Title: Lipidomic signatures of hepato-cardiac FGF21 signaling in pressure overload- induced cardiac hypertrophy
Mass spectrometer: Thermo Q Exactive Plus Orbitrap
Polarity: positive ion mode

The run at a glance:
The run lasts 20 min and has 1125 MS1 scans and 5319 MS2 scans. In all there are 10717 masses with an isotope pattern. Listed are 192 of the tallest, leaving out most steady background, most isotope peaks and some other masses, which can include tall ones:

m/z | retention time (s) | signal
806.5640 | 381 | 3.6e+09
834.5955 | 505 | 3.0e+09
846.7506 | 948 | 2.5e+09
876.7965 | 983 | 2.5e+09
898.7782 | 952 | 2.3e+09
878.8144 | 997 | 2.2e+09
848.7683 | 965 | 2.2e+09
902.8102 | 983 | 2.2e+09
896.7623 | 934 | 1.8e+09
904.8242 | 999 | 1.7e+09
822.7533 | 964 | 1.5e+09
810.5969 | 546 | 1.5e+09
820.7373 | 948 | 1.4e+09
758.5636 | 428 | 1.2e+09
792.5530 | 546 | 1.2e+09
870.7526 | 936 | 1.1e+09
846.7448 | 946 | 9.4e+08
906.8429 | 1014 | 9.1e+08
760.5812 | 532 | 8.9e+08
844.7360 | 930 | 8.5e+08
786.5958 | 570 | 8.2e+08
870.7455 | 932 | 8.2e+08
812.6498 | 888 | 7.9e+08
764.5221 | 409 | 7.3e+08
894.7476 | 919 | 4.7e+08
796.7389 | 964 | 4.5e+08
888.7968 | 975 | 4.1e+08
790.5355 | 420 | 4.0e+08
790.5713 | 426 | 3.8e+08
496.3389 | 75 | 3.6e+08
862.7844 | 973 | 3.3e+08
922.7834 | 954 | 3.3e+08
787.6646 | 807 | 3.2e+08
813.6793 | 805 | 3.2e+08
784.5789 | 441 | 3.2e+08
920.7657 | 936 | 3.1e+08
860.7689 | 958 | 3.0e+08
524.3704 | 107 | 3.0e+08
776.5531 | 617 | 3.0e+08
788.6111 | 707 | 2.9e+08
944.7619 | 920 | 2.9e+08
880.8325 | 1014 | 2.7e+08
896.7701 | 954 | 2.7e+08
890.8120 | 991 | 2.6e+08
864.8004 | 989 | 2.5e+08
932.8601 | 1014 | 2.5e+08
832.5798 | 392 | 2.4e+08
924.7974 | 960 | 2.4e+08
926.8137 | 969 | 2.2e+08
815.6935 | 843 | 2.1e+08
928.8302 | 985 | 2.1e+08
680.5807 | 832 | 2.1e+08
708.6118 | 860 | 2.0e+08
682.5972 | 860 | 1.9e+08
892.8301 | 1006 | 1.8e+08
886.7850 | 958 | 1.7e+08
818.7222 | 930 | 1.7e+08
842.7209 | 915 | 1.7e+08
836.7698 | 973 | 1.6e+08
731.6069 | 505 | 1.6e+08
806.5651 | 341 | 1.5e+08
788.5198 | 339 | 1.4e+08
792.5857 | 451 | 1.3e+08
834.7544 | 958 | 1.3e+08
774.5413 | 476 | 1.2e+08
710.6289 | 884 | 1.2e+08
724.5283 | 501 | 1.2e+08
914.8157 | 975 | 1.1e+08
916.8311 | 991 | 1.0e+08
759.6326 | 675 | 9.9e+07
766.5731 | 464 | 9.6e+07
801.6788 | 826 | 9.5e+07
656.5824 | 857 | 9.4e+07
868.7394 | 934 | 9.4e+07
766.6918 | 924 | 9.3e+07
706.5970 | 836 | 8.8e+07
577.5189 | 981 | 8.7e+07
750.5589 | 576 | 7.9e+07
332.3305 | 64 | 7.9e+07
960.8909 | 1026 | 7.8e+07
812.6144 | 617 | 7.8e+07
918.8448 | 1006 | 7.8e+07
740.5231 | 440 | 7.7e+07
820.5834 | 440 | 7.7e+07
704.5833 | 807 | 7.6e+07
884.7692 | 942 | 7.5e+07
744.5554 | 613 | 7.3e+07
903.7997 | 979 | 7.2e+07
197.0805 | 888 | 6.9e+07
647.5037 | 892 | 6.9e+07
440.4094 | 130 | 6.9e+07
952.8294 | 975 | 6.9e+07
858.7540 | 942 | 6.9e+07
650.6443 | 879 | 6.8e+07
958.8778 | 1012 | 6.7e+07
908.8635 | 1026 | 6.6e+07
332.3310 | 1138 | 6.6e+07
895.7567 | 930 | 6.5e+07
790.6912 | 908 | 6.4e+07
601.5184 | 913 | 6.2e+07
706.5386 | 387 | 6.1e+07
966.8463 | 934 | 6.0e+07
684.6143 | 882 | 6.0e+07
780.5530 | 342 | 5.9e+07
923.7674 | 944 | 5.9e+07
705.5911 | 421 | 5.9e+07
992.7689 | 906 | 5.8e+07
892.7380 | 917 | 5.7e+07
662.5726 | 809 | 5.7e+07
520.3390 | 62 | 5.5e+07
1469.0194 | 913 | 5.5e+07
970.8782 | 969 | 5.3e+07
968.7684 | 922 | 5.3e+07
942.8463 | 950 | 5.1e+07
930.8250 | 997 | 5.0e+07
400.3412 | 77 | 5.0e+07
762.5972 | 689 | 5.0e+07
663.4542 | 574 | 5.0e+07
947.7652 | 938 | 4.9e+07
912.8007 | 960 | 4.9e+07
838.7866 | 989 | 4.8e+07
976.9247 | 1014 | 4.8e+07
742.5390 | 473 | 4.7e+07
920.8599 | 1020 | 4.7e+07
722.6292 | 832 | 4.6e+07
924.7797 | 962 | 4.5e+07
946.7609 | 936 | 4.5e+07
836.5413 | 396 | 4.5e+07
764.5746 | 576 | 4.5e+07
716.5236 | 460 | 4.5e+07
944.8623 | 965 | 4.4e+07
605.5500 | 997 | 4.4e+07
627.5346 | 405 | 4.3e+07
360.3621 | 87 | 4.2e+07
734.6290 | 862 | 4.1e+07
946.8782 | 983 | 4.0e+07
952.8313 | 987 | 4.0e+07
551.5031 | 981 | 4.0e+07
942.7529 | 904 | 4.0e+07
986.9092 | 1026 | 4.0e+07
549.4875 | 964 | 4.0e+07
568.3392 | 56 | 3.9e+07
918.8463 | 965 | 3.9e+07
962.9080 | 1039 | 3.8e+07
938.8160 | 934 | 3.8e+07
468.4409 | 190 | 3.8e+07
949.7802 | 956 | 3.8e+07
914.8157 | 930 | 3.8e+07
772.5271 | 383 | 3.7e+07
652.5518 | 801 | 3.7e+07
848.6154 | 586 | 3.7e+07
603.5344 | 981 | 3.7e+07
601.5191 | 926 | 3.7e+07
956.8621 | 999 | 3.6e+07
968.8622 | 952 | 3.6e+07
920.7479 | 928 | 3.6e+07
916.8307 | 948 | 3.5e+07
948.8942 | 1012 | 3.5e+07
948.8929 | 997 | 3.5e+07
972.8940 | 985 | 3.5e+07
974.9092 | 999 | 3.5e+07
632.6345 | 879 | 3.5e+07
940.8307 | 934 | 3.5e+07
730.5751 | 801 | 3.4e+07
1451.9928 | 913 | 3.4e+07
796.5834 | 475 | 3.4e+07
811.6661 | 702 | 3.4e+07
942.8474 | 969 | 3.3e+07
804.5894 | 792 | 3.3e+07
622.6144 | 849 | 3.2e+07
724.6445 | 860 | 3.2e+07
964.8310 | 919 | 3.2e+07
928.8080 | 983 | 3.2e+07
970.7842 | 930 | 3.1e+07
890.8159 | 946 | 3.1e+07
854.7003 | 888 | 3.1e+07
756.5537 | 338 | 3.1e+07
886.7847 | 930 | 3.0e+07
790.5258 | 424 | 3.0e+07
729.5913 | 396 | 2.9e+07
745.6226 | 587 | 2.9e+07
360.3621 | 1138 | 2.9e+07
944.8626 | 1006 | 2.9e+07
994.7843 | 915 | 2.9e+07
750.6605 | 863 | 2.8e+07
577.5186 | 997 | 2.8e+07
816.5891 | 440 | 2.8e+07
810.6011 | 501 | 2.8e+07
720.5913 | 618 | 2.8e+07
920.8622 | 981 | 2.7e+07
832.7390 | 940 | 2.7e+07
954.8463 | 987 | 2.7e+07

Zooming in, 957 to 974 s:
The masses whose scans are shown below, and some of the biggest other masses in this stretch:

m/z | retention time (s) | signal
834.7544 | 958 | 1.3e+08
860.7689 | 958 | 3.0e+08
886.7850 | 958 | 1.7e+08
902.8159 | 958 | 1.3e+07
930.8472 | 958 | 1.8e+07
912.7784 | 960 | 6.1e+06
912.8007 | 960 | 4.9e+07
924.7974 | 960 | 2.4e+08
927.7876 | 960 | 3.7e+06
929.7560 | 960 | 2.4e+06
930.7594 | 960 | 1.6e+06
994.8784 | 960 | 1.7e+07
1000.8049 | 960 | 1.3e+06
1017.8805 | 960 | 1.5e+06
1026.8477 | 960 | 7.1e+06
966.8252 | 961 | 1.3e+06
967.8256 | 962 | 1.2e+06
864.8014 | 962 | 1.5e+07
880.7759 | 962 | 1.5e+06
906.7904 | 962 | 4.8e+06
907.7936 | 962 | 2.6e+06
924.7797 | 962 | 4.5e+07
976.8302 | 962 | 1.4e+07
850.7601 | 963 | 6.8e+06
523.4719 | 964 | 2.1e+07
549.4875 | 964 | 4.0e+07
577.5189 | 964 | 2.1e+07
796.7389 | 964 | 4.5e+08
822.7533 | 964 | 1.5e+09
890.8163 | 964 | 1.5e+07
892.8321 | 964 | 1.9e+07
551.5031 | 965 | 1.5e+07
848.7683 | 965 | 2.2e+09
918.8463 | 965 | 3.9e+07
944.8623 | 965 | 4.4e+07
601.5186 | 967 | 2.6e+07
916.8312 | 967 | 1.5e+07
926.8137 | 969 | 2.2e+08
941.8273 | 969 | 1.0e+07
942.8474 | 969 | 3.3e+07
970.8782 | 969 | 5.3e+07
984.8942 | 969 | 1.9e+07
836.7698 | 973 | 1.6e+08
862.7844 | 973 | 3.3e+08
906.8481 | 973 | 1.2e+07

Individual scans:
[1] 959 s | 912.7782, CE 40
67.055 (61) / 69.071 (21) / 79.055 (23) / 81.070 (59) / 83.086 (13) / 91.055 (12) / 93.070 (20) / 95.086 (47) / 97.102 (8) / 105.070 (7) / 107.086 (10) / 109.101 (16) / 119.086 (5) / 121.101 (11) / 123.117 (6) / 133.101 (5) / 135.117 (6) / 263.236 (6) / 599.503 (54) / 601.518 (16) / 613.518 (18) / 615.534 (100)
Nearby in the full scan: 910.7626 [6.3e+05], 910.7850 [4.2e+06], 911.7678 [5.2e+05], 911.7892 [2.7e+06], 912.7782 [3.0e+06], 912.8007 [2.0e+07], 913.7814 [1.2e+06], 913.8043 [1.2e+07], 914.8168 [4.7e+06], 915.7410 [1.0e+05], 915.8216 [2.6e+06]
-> Low-mass fragments fit 135.117 C10H15+, 133.101 C10H13+, 123.117 C9H15+, 121.101 C9H13+, 109.101 C8H13+, 107.086 C8H11+, 105.070 C8H9+, 97.102 C7H13+, 95.086 C7H11+, 93.070 C7H9+, 91.055 C7H7+, 83.086 C6H11+, 81.070 C6H9+, 79.055 C6H7+, 69.071 C5H9+, 67.055 C5H7+. The spectrum may be mixed.

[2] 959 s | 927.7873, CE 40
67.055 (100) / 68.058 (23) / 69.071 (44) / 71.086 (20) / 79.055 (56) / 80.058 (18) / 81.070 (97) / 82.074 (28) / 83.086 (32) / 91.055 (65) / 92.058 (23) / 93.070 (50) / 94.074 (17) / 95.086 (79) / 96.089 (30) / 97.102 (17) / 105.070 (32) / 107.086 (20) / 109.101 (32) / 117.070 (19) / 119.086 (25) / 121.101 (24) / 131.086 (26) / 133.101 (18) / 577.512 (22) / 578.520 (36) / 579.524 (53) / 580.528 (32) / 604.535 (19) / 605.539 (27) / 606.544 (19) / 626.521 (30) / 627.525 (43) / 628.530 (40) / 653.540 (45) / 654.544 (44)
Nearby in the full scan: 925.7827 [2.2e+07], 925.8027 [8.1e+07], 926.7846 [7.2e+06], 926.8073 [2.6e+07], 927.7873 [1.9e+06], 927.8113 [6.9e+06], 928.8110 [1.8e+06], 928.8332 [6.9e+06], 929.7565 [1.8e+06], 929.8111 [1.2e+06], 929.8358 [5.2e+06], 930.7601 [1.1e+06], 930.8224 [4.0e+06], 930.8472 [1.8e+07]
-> Low-mass fragments fit 133.101 C10H13+, 131.086 C10H11+, 121.101 C9H13+, 119.086 C9H11+, 117.070 C9H9+, 109.101 C8H13+, 107.086 C8H11+, 105.070 C8H9+, 97.102 C7H13+, 95.086 C7H11+, 93.070 C7H9+, 91.055 C7H7+, 83.086 C6H11+, 81.070 C6H9+, 79.055 C6H7+, 71.086 C5H11+, 69.071 C5H9+, 67.055 C5H7+. The spectrum may be mixed.

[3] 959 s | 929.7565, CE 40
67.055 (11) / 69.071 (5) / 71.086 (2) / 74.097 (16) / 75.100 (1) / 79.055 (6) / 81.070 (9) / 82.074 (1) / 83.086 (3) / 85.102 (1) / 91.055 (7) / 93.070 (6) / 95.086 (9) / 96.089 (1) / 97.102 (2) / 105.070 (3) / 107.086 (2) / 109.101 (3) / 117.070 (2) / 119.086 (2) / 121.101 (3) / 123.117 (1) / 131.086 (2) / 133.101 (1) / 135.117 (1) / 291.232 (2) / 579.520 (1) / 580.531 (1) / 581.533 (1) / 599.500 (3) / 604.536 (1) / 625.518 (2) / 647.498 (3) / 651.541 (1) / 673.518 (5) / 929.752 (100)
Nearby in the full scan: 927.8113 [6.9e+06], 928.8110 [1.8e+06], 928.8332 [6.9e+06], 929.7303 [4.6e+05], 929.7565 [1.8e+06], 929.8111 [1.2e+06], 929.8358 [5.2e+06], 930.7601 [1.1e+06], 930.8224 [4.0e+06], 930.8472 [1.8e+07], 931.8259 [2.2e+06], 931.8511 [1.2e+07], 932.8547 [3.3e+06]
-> Low-mass fragments fit 135.117 C10H15+, 133.101 C10H13+, 131.086 C10H11+, 123.117 C9H15+, 121.101 C9H13+, 119.086 C9H11+, 117.070 C9H9+, 109.101 C8H13+, 107.086 C8H11+, 105.070 C8H9+, 97.102 C7H13+, 95.086 C7H11+, 93.070 C7H9+, 91.055 C7H7+, 85.102 C6H13+, 83.086 C6H11+, 81.070 C6H9+, 79.055 C6H7+, 74.097 C4H12N+, 71.086 C5H11+, 69.071 C5H9+, 67.055 C5H7+. The spectrum may be mixed.

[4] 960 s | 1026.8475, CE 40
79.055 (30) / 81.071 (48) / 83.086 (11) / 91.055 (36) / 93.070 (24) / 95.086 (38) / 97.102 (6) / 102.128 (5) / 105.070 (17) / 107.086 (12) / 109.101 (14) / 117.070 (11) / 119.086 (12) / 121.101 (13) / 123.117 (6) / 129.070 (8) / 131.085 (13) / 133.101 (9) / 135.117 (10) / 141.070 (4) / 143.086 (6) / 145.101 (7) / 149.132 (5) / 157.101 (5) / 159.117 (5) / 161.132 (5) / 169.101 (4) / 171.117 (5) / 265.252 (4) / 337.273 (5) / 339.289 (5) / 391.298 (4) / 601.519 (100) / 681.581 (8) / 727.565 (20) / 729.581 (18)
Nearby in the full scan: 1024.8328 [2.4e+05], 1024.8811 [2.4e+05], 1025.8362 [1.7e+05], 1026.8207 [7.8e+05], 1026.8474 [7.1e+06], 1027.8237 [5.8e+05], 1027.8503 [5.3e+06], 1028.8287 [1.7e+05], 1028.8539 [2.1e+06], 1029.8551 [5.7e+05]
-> Ion formula probably C67H112NO6+.
Peak assignments: 79.055 C6H7+; 81.071 C6H9+; 83.086 C6H11+; 91.055 C7H7+; 93.070 C7H9+; 95.086 C7H11+; 97.102 C7H13+; 105.070 C8H9+; 107.086 C8H11+; 109.101 C8H13+; 117.070 C9H9+; 119.086 C9H11+; 121.101 C9H13+; 123.117 C9H15+; 129.070 C10H9+; 131.085 C10H11+; 133.101 C10H13+; 135.117 C10H15+; 141.070 C11H9+; 143.086 C11H11+; 145.101 C11H13+; 149.132 C11H17+; 157.101 C12H13+; 159.117 C12H15+; 161.132 C12H17+; 169.101 C13H13+; 171.117 C13H15+; 265.252 C18H33O+; 337.273 C21H37O3+; 339.289 C21H39O3+; 601.519 C39H69O4+; 681.581 C45H77O4+; 727.565 C49H75O4+; 729.581 C49H77O4+

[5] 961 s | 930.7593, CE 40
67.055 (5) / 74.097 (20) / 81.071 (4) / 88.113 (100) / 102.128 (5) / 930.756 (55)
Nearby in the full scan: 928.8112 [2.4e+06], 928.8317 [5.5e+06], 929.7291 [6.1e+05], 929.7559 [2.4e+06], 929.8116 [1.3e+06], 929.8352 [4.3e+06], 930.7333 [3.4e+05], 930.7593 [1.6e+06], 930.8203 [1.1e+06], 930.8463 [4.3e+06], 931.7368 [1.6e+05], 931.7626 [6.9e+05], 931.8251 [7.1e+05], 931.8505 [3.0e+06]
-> Ion formula probably C59H102NaO6+. What was isolated is the M+1 isotope of that ion. The spectrum may be mixed.

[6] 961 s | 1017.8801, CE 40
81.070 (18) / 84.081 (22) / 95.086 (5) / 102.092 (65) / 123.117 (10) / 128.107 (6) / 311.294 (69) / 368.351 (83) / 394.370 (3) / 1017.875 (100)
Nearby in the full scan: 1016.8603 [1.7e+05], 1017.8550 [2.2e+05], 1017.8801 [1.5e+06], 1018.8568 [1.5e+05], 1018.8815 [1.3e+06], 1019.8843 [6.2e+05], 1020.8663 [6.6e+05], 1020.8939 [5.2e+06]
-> Low-mass fragments fit 123.117 C9H15+, 95.086 C7H11+, 84.081 C5H10N+, 81.070 C6H9+.

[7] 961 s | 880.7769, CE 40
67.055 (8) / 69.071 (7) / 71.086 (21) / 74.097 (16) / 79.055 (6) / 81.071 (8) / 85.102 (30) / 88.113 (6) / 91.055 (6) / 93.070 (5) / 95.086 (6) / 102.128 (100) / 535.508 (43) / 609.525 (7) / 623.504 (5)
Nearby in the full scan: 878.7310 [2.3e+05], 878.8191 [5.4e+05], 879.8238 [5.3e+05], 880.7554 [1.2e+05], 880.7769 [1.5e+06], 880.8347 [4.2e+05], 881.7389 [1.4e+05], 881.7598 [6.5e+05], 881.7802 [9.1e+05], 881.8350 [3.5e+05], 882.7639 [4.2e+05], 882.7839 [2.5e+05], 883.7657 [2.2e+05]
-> Ion formula probably C57H102NO5+.
Peak assignments: 67.055 C5H7+; 69.071 C5H9+; 71.086 C5H11+; 79.055 C6H7+; 81.071 C6H9+; 85.102 C6H13+; 91.055 C7H7+; 93.070 C7H9+; 95.086 C7H11+; 535.508 C35H67O3+; 609.525 C41H69O3+; 623.504 C41H67O4+

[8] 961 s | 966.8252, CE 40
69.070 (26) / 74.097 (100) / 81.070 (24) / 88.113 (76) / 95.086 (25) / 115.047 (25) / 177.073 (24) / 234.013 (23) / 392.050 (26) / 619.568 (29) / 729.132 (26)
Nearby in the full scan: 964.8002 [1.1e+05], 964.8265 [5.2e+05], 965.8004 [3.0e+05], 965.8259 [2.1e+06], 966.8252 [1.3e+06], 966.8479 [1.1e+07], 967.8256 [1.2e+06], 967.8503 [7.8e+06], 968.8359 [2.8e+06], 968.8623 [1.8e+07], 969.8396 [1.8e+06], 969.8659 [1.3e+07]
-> Low-mass fragments fit 95.086 C7H11+, 88.113 C5H14N+, 81.070 C6H9+, 74.097 C4H12N+, 69.070 C5H9+. The spectrum may be mixed.

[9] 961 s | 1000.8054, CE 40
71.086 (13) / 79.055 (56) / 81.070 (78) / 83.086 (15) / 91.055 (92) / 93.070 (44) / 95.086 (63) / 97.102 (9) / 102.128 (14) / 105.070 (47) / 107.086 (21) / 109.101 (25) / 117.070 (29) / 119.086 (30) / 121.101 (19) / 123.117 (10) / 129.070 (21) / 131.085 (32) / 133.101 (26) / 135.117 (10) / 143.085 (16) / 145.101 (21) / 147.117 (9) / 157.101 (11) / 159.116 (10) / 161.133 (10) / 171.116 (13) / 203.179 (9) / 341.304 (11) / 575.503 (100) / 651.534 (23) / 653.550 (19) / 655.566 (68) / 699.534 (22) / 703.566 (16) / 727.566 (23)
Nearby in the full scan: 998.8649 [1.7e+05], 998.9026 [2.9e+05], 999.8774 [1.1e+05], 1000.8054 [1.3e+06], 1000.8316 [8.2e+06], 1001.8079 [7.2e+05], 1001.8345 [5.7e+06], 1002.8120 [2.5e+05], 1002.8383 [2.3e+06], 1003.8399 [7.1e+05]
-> Low-mass fragments fit 161.133 C12H17+, 157.101 C12H13+, 147.117 C11H15+, 145.101 C11H13+, 143.085 C11H11+, 135.117 C10H15+, 133.101 C10H13+, 131.085 C10H11+, 129.070 C10H9+, 123.117 C9H15+, 121.101 C9H13+, 119.086 C9H11+, 117.070 C9H9+, 109.101 C8H13+, 107.086 C8H11+, 105.070 C8H9+, 102.128 C6H16N+, 97.102 C7H13+, 95.086 C7H11+, 93.070 C7H9+, 91.055 C7H7+, 83.086 C6H11+, 81.070 C6H9+, 79.055 C6H7+, 71.086 C5H11+. The spectrum may be mixed.

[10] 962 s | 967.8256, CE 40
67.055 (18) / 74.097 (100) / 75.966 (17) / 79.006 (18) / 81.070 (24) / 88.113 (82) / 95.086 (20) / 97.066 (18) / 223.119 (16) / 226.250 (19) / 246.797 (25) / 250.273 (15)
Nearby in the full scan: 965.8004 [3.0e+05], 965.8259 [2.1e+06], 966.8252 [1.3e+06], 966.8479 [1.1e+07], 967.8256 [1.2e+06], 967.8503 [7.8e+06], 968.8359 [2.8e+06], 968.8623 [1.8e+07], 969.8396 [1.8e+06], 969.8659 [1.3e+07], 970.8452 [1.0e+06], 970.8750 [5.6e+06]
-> Low-mass fragments fit 97.066 C6H9O+, 95.086 C7H11+, 88.113 C5H14N+, 81.070 C6H9+, 74.097 C4H12N+, 67.055 C5H7+. The spectrum may be mixed.

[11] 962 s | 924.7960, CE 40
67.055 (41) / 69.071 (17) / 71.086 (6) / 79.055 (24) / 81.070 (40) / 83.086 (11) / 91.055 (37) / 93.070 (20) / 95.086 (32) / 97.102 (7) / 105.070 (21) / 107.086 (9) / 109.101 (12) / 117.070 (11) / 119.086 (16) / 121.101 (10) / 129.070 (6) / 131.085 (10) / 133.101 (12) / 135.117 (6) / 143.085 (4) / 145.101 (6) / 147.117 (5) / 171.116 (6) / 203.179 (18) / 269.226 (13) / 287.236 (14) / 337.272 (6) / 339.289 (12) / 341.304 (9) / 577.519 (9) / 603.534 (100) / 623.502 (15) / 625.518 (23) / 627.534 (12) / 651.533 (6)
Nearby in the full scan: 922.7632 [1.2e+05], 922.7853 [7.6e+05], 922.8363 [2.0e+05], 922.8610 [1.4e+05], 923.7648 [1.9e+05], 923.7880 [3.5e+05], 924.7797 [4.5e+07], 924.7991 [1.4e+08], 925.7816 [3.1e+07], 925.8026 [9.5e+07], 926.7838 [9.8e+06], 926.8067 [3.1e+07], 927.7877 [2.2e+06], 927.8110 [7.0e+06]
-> [M+NH4]+ of TG 56:6, C59H102O6 (rule-based lipid annotation).
Peak assignments: 67.055 C5H7+; 69.071 C5H9+; 71.086 C5H11+; 79.055 C6H7+; 81.070 C6H9+; 83.086 C6H11+; 91.055 C7H7+; 93.070 C7H9+; 95.086 C7H11+; 97.102 C7H13+; 105.070 C8H9+; 107.086 C8H11+; 109.101 C8H13+; 117.070 C9H9+; 119.086 C9H11+; 121.101 C9H13+; 129.070 C10H9+; 131.085 C10H11+; 133.101 C10H13+; 135.117 C10H15+; 143.085 C11H11+; 145.101 C11H13+; 147.117 C11H15+; 171.116 C13H15+; 203.179 C15H23+; 269.226 C20H29+; 339.289 C21H39O3+; 341.304 C21H41O3+; 577.519 C37H69O4+; 603.534 C39H71O4+; 623.502 C41H67O4+; 625.518 C41H69O4+; 627.534 C41H71O4+; 651.533 C43H71O4+

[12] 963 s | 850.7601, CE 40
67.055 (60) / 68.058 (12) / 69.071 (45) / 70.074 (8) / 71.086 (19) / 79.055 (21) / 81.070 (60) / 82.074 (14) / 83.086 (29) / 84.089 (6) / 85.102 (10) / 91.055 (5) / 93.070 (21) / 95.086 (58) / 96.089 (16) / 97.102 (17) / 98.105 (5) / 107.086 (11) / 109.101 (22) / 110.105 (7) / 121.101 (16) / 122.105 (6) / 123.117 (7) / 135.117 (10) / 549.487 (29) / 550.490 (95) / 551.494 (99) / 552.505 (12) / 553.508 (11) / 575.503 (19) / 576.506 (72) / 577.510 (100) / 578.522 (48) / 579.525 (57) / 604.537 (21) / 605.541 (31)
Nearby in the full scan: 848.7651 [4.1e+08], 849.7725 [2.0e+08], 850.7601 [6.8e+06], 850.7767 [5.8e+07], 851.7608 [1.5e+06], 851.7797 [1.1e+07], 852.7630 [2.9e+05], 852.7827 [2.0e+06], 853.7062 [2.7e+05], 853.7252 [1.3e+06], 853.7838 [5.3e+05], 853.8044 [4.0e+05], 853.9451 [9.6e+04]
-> Low-mass fragments fit 135.117 C10H15+, 123.117 C9H15+, 121.101 C9H13+, 109.101 C8H13+, 107.086 C8H11+, 97.102 C7H13+, 95.086 C7H11+, 93.070 C7H9+, 91.055 C7H7+, 85.102 C6H13+, 83.086 C6H11+, 81.070 C6H9+, 79.055 C6H7+, 71.086 C5H11+, 69.071 C5H9+, 67.055 C5H7+. The spectrum may be mixed.

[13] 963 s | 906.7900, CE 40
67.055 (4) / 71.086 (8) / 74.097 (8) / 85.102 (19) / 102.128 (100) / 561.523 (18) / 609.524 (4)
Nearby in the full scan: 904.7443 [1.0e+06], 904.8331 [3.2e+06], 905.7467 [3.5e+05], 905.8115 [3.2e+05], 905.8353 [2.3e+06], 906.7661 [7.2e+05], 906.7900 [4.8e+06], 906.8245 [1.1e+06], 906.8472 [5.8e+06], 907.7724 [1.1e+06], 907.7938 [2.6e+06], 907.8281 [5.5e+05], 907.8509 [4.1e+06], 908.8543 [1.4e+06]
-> Ion formula probably C59H104NO5+. The spectrum may be mixed.
Peak assignments: 67.055 C5H7+; 71.086 C5H11+; 85.102 C6H13+; 561.523 C37H69O3+; 609.524 C41H69O3+

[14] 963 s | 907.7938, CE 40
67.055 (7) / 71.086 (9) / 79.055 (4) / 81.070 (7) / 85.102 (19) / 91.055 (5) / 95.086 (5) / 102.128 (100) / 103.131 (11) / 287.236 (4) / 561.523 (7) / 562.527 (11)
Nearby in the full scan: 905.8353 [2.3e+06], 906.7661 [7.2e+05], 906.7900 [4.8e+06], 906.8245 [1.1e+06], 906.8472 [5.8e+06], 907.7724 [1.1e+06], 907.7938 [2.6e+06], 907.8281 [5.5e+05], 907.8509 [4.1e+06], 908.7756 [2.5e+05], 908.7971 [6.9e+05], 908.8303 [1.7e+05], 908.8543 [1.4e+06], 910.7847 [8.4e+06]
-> Ion formula probably C59H104NO5+. What was isolated is the M+1 isotope of that ion. The spectrum may be mixed.

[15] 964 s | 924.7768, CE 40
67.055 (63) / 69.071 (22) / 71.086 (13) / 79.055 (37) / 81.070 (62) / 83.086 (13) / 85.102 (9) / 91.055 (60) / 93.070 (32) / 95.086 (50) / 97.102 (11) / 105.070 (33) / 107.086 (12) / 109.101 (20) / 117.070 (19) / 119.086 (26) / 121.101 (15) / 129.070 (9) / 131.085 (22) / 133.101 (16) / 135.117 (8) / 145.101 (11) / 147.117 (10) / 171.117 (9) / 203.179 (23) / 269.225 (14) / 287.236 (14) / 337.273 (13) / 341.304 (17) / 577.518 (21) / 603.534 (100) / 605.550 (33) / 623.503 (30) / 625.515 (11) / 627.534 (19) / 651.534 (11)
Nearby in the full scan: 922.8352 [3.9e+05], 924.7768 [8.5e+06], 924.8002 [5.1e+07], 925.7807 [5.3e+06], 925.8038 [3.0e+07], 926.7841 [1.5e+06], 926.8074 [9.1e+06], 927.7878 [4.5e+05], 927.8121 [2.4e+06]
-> Low-mass fragments fit 171.117 C13H15+, 147.117 C11H15+, 145.101 C11H13+, 135.117 C10H15+, 133.101 C10H13+, 131.085 C10H11+, 129.070 C10H9+, 121.101 C9H13+, 119.086 C9H11+, 117.070 C9H9+, 109.101 C8H13+, 107.086 C8H11+, 105.070 C8H9+, 97.102 C7H13+, 95.086 C7H11+, 93.070 C7H9+, 91.055 C7H7+, 85.102 C6H13+, 83.086 C6H11+, 81.070 C6H9+, 79.055 C6H7+, 71.086 C5H11+, 69.071 C5H9+, 67.055 C5H7+. The spectrum may be mixed.

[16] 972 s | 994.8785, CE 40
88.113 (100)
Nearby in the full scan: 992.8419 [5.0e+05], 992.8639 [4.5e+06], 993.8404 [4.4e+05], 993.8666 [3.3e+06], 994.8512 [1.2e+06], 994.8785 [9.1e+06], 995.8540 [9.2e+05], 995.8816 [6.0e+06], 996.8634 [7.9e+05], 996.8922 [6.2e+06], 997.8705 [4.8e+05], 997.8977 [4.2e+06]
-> Ion formula probably C64H116NO6+.

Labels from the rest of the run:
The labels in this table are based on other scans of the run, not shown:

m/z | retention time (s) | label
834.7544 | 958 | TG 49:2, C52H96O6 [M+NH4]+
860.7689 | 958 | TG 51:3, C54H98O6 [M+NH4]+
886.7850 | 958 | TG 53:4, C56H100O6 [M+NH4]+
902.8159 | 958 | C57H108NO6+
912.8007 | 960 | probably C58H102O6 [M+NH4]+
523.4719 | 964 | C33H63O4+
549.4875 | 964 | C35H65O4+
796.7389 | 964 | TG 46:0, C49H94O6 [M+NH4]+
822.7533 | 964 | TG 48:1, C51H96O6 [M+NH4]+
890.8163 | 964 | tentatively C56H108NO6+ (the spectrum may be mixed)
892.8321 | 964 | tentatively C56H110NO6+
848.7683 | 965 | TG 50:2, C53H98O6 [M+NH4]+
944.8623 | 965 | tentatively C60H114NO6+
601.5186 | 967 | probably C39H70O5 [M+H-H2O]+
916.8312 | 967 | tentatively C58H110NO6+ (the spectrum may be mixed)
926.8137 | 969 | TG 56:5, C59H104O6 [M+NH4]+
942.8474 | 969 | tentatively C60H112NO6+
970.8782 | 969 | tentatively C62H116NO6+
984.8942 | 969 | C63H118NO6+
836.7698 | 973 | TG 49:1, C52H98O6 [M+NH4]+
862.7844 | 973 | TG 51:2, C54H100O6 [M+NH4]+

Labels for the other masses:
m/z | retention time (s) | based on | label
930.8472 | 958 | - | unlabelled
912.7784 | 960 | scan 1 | unlabelled
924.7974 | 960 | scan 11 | TG 56:6, C59H102O6 [M+NH4]+
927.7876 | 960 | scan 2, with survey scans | probably an isotope peak of 924.7797
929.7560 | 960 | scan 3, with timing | probably [M+Na]+ of the molecule that gives 924.7974 (TG 56:6)
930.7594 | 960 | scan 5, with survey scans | probably an isotope peak of 929.7560
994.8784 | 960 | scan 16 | tentatively C64H116NO6+
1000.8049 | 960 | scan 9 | unlabelled
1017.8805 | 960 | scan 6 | unlabelled
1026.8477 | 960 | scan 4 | tentatively C67H112NO6+
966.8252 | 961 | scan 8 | unlabelled
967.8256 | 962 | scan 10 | unlabelled
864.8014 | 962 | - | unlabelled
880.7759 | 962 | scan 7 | tentatively C57H102NO5+
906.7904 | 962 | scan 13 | tentatively C59H104NO5+ (the spectrum may be mixed)
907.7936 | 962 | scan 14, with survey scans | probably an isotope peak of 906.7904
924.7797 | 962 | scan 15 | unlabelled
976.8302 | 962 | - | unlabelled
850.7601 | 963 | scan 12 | unlabelled
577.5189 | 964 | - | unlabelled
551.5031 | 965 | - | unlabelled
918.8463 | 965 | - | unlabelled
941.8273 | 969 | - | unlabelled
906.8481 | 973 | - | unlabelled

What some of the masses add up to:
- At 960 s, 2 masses probably come from one molecule, TG 56:6 (C59H102O6): 924.7974 [M+NH4]+ and 929.7560 [M+Na]+.